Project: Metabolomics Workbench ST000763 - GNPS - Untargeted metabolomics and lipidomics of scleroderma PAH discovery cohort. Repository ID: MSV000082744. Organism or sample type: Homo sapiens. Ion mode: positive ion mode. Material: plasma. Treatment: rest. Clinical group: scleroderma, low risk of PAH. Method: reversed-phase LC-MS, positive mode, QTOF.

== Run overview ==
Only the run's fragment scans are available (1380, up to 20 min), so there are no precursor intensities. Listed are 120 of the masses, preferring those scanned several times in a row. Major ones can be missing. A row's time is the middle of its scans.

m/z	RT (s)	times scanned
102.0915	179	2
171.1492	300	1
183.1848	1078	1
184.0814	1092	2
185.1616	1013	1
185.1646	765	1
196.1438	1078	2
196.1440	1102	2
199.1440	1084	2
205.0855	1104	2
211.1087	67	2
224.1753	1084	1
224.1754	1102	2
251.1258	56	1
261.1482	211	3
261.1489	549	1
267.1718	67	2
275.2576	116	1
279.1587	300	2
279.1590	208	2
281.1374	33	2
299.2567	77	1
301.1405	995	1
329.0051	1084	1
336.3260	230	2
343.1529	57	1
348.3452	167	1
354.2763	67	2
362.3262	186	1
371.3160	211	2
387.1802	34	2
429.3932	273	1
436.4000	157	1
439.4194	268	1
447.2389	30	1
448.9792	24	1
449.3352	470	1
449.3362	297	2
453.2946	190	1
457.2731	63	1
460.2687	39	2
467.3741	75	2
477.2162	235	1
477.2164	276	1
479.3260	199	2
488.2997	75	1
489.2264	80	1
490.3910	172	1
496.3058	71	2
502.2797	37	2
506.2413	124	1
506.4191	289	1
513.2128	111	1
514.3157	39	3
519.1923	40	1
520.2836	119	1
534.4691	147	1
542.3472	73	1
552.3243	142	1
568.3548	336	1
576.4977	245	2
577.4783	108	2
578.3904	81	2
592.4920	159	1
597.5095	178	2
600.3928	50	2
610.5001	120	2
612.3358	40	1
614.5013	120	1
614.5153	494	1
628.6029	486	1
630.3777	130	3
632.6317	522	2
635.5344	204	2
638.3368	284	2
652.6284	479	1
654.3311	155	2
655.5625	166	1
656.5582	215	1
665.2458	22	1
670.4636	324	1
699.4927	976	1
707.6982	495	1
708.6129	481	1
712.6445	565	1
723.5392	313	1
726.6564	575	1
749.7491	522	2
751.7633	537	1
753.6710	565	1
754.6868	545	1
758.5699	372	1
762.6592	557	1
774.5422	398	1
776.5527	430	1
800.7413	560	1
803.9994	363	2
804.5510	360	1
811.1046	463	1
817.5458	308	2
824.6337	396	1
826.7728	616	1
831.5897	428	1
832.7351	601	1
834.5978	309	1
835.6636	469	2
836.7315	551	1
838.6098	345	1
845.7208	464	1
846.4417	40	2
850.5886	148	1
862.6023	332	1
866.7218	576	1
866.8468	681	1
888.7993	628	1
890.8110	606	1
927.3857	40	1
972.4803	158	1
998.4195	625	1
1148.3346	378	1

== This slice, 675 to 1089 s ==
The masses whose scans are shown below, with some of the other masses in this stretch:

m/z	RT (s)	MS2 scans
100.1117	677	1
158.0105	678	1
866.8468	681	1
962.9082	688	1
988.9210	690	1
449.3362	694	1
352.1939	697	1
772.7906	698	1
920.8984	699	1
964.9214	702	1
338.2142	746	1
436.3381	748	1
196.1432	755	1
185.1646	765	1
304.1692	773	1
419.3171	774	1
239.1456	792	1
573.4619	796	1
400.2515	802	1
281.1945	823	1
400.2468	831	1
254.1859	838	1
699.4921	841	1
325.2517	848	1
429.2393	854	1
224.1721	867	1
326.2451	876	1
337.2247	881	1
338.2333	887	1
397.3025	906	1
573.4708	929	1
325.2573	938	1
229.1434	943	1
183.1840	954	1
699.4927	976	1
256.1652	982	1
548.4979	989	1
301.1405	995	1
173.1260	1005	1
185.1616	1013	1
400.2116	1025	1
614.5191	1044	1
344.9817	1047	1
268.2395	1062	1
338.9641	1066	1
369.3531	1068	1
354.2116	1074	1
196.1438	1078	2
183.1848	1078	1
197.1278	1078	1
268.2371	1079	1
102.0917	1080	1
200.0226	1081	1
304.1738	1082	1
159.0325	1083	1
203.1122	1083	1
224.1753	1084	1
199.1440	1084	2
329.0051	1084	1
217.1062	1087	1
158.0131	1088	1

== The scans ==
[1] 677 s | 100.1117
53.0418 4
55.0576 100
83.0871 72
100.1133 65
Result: Ion formula probably C6H14N+. This scan alone may not settle the call.

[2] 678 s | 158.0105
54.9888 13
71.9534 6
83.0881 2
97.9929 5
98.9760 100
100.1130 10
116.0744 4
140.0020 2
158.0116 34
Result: Likely calcium adduct ion: CaC2H6N4O2+. (p = 0.59)

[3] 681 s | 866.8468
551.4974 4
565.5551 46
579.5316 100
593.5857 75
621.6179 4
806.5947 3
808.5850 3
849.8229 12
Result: Precursor loses NH3 to 849.8229. Fragments: 849.8229 C55H109O5+, 621.6179 C41H81O3+, 593.5857 C39H77O3+, 565.5551 C37H73O3+. Composition C55H112NO5+; not identified further. (p = 0.99) Likely class: Glycerolipids.

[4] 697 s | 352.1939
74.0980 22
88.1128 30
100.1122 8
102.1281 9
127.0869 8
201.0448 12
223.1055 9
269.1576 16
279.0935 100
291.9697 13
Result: Small ions: 102.1281 C6H16N+, 100.1122 C6H14N+, 88.1128 C5H14N+. Tentative formulas, best first: C19H30NO3S+ 0.23. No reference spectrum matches.

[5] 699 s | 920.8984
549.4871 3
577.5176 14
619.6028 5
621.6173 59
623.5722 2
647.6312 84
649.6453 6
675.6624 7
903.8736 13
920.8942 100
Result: Assigned ions: 647.6312 C43H83O3+, 621.6173 C41H81O3+. Ion formula probably C59H118NO5+.

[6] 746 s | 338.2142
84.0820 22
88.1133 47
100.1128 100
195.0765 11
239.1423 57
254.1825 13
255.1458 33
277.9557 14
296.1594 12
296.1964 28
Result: Small ions: 100.1128 C6H14N+. No confident formula. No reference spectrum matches.

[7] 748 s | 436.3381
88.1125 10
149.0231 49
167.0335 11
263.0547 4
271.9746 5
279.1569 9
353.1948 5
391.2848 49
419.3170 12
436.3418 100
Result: Small ions: 88.1125 C5H14N+. No confident formula. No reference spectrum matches.

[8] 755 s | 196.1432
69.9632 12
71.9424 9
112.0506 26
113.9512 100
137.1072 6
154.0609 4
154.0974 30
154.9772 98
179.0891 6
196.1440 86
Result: Precursor loses C3H6 to 154.0974. Small ions: 137.1072 C8H13N2+. No confident formula. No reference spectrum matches.

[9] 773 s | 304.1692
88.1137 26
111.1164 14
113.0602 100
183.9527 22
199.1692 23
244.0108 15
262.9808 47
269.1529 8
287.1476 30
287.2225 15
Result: Small ions: 113.0602 C6H9O2+, 111.1164 C8H15+. No confident formula. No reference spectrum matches.

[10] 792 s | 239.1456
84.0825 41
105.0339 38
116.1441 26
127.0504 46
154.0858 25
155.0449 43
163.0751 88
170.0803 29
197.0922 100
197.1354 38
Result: Precursor loses C2H2O to 197.1354. No confident formula. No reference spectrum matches.

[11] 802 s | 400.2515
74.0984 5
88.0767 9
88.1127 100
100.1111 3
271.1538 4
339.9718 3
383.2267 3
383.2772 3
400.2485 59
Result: Tentative formulas, best first: C21H38NO4S+ 0.58; C17H38NO9+ 0.23. Under C21H38NO4S+: assigned ions: 88.1127 C5H14N+, 88.0767 C4H10NO+. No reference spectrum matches.

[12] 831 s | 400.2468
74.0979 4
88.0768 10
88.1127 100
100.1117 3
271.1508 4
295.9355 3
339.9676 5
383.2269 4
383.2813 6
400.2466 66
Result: Small ions: 88.1127 C5H14N+, 88.0768 C4H10NO+. No confident formula. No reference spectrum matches.

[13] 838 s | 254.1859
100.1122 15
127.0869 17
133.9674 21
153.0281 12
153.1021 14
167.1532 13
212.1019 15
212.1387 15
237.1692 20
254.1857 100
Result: Precursor loses C3H6 to 212.1387. Small ions: 100.1122 C6H14N+. No confident formula. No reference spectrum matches.

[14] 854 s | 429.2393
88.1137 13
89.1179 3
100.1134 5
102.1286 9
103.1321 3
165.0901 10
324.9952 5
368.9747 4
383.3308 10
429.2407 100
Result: Small ions: 102.1286 C6H16N+. No confident formula. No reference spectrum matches.

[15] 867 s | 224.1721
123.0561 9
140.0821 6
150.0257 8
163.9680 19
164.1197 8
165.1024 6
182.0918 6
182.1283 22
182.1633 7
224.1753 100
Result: No confident formula. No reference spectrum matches.

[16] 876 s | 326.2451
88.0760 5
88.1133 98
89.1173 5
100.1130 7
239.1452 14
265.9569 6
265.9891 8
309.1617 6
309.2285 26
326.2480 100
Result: Small ions: 100.1130 C6H14N+, 88.0760 C4H10NO+. No confident formula. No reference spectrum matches.

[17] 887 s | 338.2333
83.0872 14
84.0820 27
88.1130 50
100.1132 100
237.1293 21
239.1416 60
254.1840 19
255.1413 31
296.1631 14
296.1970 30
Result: Small ions: 100.1132 C6H14N+, 88.1130 C5H14N+. Tentative formulas, best first: C19H32NO4+ 0.51. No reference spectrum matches.

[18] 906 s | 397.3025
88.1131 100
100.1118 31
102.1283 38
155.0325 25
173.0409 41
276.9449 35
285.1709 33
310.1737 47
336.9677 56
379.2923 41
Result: Precursor loses H2O to 379.2923. Small ions: 102.1283 C6H16N+, 100.1118 C6H14N+, 88.1131 C5H14N+. No confident formula. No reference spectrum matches.

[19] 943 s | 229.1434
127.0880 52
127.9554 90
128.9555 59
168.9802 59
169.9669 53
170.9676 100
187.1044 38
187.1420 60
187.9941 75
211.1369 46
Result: Ion formula probably C12H21O4+. This spectrum alone may not be enough to confirm it.

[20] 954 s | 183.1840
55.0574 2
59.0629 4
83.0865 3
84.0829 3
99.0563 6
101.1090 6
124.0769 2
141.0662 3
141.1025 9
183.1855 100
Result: No confident formula. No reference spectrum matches.

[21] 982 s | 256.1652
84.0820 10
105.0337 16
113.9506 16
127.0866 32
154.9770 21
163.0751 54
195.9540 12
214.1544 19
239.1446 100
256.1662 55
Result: Precursor loses C2H2O to 214.1544. Ion formula probably C12H22N3O3+. This scan alone may not settle the call.

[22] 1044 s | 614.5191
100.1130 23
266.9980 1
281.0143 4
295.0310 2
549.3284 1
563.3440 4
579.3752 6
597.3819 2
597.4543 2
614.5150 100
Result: Small ions: 100.1130 C6H14N+. No confident formula. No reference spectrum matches.

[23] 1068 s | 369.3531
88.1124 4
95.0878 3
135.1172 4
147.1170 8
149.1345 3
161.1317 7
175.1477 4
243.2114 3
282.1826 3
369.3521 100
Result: Small ions: 147.1170 C11H15+, 135.1172 C10H15+, 88.1124 C5H14N+. No confident formula. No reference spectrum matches.

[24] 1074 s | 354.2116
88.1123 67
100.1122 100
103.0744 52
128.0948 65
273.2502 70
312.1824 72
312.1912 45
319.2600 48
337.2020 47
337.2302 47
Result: Small ions: 100.1122 C6H14N+, 88.1123 C5H14N+. No confident formula. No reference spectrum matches.

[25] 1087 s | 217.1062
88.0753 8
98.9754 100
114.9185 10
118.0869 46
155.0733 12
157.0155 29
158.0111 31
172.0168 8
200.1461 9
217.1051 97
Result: Small ions: 88.0753 C4H10NO+. No confident formula. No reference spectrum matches.

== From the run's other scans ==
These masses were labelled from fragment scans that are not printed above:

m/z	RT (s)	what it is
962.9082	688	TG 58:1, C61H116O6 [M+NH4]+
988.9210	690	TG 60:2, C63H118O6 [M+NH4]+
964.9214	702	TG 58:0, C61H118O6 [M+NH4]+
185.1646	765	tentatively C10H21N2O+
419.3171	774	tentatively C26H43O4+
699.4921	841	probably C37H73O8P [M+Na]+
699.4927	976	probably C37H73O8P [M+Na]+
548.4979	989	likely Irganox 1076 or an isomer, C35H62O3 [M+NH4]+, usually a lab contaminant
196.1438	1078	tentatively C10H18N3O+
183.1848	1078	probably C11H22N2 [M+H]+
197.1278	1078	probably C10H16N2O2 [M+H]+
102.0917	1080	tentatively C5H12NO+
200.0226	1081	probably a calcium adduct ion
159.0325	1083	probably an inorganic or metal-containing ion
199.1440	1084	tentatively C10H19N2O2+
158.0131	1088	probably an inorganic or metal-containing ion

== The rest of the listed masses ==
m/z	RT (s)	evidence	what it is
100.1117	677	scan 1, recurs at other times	tentatively C6H14N+ (perhaps background, or a peak's tail)
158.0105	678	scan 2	probably a calcium adduct ion
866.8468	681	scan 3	C55H112NO5+
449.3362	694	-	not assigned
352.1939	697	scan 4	not assigned
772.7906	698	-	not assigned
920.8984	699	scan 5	tentatively C59H118NO5+
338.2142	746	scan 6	not assigned
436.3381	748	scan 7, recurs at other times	not assigned (perhaps background, or a peak's tail)
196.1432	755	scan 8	not assigned
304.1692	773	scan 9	not assigned
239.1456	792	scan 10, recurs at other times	not assigned (perhaps background, or a peak's tail)
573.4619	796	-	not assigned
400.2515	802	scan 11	not assigned
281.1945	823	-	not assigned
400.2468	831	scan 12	not assigned
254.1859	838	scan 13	not assigned
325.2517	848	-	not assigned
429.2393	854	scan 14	not assigned
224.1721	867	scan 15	not assigned
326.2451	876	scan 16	not assigned
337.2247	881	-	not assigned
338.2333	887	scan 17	not assigned
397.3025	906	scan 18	not assigned
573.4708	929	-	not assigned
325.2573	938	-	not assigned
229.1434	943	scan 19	tentatively C12H21O4+
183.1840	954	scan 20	not assigned
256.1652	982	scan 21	tentatively C12H22N3O3+
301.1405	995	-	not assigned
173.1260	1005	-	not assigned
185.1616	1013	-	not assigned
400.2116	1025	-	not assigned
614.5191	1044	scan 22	not assigned
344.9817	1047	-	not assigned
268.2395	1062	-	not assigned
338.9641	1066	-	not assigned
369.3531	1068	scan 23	not assigned
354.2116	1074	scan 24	not assigned
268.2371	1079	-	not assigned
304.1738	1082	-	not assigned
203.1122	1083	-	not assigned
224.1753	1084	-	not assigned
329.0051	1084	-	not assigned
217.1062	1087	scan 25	not assigned